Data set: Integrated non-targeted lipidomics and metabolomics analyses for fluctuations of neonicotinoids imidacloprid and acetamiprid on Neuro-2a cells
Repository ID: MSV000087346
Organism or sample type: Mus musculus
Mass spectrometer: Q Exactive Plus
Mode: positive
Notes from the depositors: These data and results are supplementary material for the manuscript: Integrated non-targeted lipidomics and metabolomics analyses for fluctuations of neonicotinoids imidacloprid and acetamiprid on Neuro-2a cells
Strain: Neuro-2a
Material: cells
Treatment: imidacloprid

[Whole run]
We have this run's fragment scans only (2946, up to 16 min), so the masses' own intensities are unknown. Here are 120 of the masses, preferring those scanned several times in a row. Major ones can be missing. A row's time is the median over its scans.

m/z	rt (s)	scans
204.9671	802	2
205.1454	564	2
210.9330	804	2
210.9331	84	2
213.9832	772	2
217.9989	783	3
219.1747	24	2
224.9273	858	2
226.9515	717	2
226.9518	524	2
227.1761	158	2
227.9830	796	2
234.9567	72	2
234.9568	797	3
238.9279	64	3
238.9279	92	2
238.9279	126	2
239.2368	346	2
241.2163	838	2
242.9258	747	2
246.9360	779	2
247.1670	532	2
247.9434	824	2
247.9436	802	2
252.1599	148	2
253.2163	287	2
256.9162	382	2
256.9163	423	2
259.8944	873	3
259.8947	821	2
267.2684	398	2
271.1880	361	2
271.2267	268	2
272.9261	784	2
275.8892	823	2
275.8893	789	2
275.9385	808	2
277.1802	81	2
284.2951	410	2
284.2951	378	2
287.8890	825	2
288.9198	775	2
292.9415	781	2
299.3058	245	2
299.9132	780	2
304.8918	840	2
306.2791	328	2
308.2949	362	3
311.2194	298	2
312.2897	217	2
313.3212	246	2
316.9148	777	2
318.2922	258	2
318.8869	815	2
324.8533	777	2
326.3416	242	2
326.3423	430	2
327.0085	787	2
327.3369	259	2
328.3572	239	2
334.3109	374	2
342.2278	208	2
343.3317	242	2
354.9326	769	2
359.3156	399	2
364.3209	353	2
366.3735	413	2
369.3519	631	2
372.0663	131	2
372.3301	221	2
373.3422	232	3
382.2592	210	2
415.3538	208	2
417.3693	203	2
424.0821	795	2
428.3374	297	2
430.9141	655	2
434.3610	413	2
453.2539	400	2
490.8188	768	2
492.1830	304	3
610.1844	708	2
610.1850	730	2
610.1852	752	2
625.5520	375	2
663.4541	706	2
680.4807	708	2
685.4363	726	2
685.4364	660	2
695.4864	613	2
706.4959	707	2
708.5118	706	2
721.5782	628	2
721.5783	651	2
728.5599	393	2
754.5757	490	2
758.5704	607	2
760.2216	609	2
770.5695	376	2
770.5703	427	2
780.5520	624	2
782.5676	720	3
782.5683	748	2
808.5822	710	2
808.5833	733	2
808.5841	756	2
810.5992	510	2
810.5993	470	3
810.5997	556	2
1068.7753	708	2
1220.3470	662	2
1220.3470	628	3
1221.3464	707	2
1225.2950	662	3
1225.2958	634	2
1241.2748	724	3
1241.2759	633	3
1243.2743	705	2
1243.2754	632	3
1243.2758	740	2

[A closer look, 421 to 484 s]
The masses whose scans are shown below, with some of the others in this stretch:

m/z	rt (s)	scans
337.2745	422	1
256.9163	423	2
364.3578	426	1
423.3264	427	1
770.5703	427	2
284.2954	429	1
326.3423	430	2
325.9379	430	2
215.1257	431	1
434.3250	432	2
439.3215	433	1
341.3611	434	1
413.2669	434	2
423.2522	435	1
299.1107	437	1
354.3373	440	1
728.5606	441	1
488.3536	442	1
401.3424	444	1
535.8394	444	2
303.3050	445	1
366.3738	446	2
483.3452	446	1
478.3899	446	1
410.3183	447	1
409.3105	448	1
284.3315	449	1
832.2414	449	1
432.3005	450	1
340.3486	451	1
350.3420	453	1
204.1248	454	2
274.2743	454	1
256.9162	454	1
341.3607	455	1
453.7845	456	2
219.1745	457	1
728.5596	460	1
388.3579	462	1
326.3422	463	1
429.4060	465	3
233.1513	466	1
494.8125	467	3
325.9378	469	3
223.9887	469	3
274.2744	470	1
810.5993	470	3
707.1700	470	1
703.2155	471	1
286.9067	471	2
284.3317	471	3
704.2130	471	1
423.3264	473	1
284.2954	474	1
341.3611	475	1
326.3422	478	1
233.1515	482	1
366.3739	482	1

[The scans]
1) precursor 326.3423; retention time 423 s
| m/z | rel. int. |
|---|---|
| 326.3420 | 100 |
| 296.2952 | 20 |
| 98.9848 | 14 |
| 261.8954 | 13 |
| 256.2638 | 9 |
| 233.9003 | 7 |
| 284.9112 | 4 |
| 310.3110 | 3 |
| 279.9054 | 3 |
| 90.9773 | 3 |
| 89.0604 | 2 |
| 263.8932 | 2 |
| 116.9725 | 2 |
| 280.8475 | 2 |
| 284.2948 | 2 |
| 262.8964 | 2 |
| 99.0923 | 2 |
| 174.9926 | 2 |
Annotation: Ion formula C21H44NO+; adduct and structure open. A better scan would help confirm this.

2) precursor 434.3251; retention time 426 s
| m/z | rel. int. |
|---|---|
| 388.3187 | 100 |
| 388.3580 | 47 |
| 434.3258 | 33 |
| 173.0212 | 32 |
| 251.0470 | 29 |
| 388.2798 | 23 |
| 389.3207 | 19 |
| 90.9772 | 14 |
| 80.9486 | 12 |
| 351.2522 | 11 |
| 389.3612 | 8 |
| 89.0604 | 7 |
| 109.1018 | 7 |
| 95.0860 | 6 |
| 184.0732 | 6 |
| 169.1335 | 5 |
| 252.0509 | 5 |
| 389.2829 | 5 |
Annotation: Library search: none. No confident formula. Small ions: 109.1018 C8H13+, 95.0860 C7H11+, 89.0604 C4H9O2+.

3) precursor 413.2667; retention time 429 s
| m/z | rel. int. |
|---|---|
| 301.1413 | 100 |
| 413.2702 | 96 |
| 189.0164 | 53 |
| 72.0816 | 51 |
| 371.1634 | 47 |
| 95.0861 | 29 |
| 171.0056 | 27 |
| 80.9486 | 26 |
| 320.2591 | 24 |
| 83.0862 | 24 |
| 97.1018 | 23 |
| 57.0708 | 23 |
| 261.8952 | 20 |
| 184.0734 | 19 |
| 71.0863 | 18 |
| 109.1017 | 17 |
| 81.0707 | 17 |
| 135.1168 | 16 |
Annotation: Ion C24H38NaO4+, likely [M+Na]+ of C24H38O4; structure open. (p = 0.84). Class: Benzene and substituted derivatives.
Fragment ions: 413.2702: C24H38NaO4+ (precursor); 301.1413: C16H22NaO4+; 189.0164: C8H6NaO4+; 135.1168: C10H15+; 109.1017: C8H13+; 97.1018: C7H13+; 95.0861: C7H11+; 83.0862: C6H11+; 81.0707: C6H9+; 71.0863: C5H11+; 57.0708: C4H9+
Ranked candidates for C24H38O4 [M+Na]+: Dioctyl Phthalate, CCCCCCCCOC(=O)c1ccccc1C(=O)OCCCCCCCC, p=0.23; Diisooctyl phthalate, CC(C)CCCCCOC(=O)c1ccccc1C(=O)OCCCCCC(C)C, p=0.17; bis(2-methylheptyl) benzene-1,2-dicarboxylate, CCCCCC(C)COC(=O)c1ccccc1C(=O)OCC(C)CCCCC, p=0.04; not listed, p=0.56

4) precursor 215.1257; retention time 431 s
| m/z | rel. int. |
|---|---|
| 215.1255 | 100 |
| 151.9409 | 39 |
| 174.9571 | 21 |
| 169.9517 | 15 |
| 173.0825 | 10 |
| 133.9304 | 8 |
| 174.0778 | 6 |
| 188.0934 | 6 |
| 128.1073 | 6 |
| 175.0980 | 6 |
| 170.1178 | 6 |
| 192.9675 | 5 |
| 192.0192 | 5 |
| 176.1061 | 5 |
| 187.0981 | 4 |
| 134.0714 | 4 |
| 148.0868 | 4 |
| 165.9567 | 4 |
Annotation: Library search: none. No confident formula. Small ions: 148.0868 C8H10N3+, 134.0714 C7H8N3+.

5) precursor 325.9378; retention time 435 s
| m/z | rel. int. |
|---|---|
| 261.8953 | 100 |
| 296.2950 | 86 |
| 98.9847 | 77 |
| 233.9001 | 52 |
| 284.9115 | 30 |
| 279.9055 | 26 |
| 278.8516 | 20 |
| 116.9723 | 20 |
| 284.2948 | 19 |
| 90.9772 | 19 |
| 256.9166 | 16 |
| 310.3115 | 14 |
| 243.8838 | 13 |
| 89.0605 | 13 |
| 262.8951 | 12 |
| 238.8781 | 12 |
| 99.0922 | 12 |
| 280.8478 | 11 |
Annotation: Reads as inorganic or metal-containing ion. (p = 0.80)

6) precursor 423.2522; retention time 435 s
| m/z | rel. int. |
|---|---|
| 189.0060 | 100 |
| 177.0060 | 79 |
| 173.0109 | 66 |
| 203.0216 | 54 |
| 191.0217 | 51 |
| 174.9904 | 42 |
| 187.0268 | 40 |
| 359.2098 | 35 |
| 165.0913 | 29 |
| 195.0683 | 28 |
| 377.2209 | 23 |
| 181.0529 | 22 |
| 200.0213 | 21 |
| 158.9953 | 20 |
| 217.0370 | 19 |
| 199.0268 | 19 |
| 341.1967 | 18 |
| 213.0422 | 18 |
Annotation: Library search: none. No confident formula.

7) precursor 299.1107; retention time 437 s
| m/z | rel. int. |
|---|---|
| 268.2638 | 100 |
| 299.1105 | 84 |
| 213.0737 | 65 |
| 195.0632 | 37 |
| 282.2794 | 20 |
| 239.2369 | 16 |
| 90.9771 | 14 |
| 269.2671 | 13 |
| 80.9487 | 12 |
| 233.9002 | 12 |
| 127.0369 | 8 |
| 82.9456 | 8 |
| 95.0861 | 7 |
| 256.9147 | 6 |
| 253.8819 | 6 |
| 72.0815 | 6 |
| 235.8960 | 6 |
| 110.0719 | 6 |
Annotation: Ion C12H20NaO7+, likely [M+Na]+ of C12H20O7; structure open.

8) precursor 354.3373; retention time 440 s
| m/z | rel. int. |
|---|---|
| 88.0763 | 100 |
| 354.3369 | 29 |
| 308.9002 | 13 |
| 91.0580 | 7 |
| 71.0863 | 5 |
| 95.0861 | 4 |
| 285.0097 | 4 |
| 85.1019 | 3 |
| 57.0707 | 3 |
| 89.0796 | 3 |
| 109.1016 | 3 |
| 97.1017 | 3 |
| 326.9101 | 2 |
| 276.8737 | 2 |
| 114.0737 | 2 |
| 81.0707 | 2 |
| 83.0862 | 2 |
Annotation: Ion C22H44NO2+, likely [M+H]+ of C22H43NO2; structure open. (p = 0.80).
Fragment ions: 354.3369: C22H44NO2+ (precursor); 88.0763: C4H10NO+; 71.0863: C5H11+

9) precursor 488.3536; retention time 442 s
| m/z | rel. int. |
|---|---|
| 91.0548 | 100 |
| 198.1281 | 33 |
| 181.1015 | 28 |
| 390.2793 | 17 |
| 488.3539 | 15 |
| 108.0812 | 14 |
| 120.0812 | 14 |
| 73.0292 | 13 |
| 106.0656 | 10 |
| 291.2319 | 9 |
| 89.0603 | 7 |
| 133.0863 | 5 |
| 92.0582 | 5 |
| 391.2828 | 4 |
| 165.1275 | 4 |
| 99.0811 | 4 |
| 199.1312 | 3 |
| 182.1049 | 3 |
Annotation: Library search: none. Tentative formulas, best first: C33H46NO2+, score 0.53. Assuming C33H46NO2+: assigned ions: 390.2793 C27H36NO+, 291.2319 C19H31O2+, 198.1281 C14H16N+, 181.1015 C14H13+, 165.1275 C11H17O+, 120.0812 C8H10N+, 108.0812 C7H10N+, 106.0656 C7H8N+, 99.0811 C6H11O+, 91.0548 C7H7+, 73.0292 C3H5O2+.

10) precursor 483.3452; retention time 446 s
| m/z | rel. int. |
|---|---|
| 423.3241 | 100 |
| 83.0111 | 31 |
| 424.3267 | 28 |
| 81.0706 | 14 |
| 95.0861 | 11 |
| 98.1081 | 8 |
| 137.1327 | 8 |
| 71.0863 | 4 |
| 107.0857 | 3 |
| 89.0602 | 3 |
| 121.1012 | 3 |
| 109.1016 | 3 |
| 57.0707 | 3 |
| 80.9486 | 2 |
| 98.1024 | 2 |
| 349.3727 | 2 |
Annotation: Ion C29H48NaO4+, likely [M+Na]+ of C29H48O4; structure open. (p = 0.87).
Fragment ions: 423.3241: C27H44NaO2+; 137.1327: C10H17+; 95.0861: C7H11+; 83.0111: C2H4NaO2+; 81.0706: C6H9+; 71.0863: C5H11+
Ranked candidates for C29H48O4 [M+Na]+: CCC1C(OC(C)=O)C2C3CCC(C(C)CCC(=O)OC)C3(C)CCC2C2(C)CCCCC12, p=0.06; CC(=O)OC1CCC2(C)C3CCC4(C)C(C(C)CCCC(C)C)CCC4C3CC(=O)C2(O)C1, p=0.06; COC(=O)CCCCC(C)C1CCC2C3CCC4CC(OC(C)=O)CCC4(C)C3CCC12C, p=0.06; not listed, p=0.82

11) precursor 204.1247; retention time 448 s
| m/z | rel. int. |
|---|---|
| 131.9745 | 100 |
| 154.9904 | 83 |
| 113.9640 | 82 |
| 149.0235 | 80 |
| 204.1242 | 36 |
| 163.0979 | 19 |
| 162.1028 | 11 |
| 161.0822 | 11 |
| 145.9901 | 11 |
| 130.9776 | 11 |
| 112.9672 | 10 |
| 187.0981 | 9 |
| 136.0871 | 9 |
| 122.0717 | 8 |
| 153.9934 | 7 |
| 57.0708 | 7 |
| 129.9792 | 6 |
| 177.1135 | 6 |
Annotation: Tentative composition C10H14N5+. This spectrum alone may not be enough to confirm it. Some main peaks are unassigned, so the spectrum may be mixed.

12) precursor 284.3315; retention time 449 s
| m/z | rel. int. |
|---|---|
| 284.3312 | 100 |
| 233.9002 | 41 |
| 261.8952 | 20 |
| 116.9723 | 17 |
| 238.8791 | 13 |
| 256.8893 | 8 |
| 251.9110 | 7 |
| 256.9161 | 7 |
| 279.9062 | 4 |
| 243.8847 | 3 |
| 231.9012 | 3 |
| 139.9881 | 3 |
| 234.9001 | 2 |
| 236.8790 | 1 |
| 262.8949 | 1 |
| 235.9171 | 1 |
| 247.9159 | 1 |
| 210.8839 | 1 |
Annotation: Reads as inorganic or metal-containing ion. (p = 0.80)

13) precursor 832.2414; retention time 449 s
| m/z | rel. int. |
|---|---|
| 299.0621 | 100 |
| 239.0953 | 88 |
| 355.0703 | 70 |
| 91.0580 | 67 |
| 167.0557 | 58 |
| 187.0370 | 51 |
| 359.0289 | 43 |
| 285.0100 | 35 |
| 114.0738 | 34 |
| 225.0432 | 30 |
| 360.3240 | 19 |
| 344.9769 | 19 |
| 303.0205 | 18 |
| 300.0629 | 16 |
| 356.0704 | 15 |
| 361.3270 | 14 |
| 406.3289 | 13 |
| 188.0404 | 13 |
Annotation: Reads as siloxane background ion. (p = 0.95)

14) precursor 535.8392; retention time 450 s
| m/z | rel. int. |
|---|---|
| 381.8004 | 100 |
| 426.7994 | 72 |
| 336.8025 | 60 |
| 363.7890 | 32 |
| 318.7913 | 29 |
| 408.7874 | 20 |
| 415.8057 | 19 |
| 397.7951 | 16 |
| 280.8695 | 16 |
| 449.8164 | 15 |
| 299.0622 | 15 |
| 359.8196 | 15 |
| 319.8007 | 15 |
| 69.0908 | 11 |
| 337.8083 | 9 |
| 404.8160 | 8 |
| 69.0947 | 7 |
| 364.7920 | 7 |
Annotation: Reads as inorganic or metal-containing ion. (p = 0.80)

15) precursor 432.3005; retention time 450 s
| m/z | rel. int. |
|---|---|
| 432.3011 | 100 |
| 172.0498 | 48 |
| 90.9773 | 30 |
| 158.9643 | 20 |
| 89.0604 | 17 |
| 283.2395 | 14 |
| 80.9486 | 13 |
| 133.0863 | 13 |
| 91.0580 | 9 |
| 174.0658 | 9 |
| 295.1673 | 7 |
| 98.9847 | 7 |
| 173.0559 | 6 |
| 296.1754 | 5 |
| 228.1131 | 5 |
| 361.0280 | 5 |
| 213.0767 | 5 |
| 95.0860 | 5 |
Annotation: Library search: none. No confident formula. Small ions: 133.0863 C6H13O3+, 95.0860 C7H11+, 89.0604 C4H9O2+. Possible markers: 133.0863 (polyethylene glycol unit), 89.0604 (polyethylene glycol unit).

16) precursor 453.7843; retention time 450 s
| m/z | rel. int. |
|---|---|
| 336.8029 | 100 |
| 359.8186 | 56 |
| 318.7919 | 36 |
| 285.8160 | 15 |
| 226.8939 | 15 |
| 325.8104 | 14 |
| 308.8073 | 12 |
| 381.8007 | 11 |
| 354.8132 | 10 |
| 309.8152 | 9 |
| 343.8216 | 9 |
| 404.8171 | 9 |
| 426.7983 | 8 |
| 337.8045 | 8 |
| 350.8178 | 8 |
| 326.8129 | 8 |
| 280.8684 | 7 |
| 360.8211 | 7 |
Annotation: Reads as inorganic or metal-containing ion. (p = 0.80)

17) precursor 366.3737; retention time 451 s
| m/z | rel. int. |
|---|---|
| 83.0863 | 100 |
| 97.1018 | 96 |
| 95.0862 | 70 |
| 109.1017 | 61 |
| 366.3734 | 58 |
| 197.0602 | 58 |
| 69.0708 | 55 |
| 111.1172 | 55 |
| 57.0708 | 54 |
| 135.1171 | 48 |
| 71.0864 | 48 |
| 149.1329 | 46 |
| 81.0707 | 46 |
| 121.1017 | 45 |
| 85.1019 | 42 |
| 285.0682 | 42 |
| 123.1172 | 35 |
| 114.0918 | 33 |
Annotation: Ion C24H48NO+, likely [M+H]+ of C24H47NO; structure open. (p = 0.93). Class: Fatty Acyls.
Fragment ions: 366.3734: C24H48NO+ (precursor); 149.1329: C11H17+; 135.1171: C10H15+; 123.1172: C9H15+; 121.1017: C9H13+; 114.0918: C6H12NO+; 111.1172: C8H15+; 109.1017: C8H13+; 97.1018: C7H13+; 95.0862: C7H11+; 85.1019: C6H13+; 83.0863: C6H11+; 81.0707: C6H9+; 71.0864: C5H11+; 69.0708: C5H9+; 57.0708: C4H9+

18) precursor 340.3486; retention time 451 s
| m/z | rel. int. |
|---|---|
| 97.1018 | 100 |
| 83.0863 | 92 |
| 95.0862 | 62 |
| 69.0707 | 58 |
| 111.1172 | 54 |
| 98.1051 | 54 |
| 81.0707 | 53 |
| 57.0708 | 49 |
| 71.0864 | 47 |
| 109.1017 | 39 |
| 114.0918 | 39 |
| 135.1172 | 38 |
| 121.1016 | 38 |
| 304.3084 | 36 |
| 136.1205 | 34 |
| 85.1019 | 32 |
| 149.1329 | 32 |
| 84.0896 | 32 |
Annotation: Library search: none. No confident formula. Small ions: 135.1172 C10H15+, 121.1016 C9H13+, 114.0918 C6H12NO+, 111.1172 C8H15+, 109.1017 C8H13+, 97.1018 C7H13+, 95.0862 C7H11+, 85.1019 C6H13+, 83.0863 C6H11+, 81.0707 C6H9+, 71.0864 C5H11+, 69.0707 C5H9+.

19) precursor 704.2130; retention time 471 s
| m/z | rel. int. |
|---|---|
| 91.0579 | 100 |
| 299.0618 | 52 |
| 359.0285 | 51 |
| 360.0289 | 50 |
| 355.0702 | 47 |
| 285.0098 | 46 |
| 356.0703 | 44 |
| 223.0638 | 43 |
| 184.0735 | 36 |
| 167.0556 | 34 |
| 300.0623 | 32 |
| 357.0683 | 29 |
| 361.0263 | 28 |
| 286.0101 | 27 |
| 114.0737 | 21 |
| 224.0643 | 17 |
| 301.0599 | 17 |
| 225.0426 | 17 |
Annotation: Reads as siloxane background ion. (p = 0.95)

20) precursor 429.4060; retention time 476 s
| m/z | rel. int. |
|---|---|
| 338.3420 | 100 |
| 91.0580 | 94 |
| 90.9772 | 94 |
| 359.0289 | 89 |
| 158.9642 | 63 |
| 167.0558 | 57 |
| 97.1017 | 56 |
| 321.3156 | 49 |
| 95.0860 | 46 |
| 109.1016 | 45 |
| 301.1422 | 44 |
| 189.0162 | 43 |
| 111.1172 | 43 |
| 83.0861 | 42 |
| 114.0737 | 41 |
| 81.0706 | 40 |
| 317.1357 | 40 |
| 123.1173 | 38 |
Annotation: Tentative composition C25H53N2O3+. A better scan would help confirm this.

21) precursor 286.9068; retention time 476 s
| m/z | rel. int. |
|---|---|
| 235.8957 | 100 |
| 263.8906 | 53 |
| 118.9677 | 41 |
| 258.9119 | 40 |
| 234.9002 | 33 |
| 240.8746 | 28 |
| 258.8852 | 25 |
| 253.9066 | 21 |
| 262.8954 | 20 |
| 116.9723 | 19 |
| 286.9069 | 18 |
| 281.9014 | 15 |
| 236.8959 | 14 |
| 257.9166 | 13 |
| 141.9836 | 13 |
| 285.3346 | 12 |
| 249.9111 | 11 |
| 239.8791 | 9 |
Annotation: Reads as inorganic or metal-containing ion. (p = 0.80)

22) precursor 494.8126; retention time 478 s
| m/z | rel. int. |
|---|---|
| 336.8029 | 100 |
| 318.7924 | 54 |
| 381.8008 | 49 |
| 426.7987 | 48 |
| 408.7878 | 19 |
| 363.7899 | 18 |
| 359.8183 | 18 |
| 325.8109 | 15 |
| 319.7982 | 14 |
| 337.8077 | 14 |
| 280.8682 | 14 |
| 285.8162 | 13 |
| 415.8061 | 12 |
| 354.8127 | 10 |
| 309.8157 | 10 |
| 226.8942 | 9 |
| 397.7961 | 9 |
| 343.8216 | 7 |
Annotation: Reads as inorganic or metal-containing ion. (p = 0.80)

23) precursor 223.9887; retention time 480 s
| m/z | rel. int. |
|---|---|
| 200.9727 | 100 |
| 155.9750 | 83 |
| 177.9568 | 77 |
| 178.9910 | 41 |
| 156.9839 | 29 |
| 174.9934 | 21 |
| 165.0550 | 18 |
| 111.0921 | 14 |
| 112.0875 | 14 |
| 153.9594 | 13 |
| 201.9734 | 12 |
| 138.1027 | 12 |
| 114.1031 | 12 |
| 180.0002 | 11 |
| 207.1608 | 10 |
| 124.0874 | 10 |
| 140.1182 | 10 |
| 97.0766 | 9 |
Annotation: Reads as inorganic or metal-containing ion. A better scan would help confirm this. (p = 0.78)

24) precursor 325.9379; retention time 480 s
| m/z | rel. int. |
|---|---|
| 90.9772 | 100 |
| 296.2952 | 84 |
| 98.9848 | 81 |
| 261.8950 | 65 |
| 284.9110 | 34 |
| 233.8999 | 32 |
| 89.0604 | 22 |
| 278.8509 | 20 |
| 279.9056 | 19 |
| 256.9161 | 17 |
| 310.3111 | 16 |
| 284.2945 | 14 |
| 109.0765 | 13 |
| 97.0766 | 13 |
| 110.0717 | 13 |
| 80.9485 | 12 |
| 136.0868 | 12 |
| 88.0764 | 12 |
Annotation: Reads as inorganic or metal-containing ion. A better scan would help confirm this. (p = 0.78)

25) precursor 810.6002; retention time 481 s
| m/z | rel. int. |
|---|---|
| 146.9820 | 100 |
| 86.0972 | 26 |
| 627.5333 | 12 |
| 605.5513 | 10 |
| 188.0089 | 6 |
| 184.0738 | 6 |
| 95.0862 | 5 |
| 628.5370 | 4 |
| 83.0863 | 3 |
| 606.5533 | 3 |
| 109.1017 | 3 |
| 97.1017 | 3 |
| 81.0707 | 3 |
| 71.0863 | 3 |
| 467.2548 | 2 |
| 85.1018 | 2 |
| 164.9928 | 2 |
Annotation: Tentative composition C46H85NO8P+. Some main peaks are unassigned, so the spectrum may be mixed.

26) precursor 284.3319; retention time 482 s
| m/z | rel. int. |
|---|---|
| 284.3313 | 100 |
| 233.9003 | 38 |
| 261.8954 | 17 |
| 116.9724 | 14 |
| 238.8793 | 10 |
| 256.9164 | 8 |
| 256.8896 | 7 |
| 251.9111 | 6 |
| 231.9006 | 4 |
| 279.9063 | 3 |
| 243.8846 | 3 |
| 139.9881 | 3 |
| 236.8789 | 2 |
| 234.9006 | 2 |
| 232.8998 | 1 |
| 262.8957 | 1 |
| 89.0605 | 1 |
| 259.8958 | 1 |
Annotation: Reads as inorganic or metal-containing ion. (p = 0.80)

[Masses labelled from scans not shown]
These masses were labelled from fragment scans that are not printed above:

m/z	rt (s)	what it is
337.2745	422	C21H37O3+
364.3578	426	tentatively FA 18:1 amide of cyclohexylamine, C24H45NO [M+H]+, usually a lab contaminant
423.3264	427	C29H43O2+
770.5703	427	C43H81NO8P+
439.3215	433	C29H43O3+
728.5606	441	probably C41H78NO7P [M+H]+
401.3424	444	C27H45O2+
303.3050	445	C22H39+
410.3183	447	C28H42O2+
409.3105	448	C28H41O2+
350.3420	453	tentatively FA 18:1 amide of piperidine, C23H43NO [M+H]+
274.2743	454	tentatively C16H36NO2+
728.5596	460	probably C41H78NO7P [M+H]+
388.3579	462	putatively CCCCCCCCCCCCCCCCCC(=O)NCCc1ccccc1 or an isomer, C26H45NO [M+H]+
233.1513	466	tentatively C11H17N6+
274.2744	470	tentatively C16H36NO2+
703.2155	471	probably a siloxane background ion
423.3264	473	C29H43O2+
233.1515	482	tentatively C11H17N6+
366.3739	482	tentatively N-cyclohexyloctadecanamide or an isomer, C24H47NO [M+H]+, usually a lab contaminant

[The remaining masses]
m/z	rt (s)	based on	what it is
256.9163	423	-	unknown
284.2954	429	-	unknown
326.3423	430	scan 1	probably C21H44NO+
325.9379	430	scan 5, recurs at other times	probably an inorganic or metal-containing ion (perhaps background, or a peak's tail)
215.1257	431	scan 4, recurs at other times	unknown (perhaps background, or a peak's tail)
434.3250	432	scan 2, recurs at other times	unknown (perhaps background, or a peak's tail)
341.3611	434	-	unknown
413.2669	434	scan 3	probably C24H38O4 [M+Na]+
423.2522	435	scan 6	unknown
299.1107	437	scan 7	probably C12H20O7 [M+Na]+
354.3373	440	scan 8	probably C22H43NO2 [M+H]+
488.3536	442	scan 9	unknown
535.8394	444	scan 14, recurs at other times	probably an inorganic or metal-containing ion (perhaps background, or a peak's tail)
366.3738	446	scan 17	probably C24H47NO [M+H]+
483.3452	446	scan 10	probably C29H48O4 [M+Na]+
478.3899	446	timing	probably [M+NH4]+ of the molecule that gives 483.3452 (C29H48O4)
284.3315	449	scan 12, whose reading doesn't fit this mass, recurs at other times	unknown (perhaps background, or a peak's tail)
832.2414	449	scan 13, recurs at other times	probably a siloxane background ion (perhaps background, or a peak's tail)
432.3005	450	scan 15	unknown
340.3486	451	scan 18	unknown
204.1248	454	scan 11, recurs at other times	tentatively C10H14N5+ (the spectrum may be mixed) (perhaps background, or a peak's tail)
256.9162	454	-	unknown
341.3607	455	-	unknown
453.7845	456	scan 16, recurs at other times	probably an inorganic or metal-containing ion (perhaps background, or a peak's tail)
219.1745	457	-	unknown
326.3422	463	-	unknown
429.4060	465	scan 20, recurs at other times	tentatively C25H53N2O3+ (perhaps background, or a peak's tail)
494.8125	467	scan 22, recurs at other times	probably an inorganic or metal-containing ion (perhaps background, or a peak's tail)
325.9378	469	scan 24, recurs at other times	probably an inorganic or metal-containing ion (perhaps background, or a peak's tail)
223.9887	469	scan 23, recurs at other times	probably an inorganic or metal-containing ion (perhaps background, or a peak's tail)
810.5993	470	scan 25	tentatively C46H85NO8P+ (the spectrum may be mixed)
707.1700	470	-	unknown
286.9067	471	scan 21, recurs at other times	probably an inorganic or metal-containing ion (perhaps background, or a peak's tail)
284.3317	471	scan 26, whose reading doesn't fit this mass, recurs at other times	unknown (perhaps background, or a peak's tail)
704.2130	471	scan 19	probably a siloxane background ion
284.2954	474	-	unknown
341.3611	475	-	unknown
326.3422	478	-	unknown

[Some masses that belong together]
- At 446 s, 2 masses probably come from one molecule, C29H48O4: 483.3452 [M+Na]+ and 478.3899 [M+NH4]+.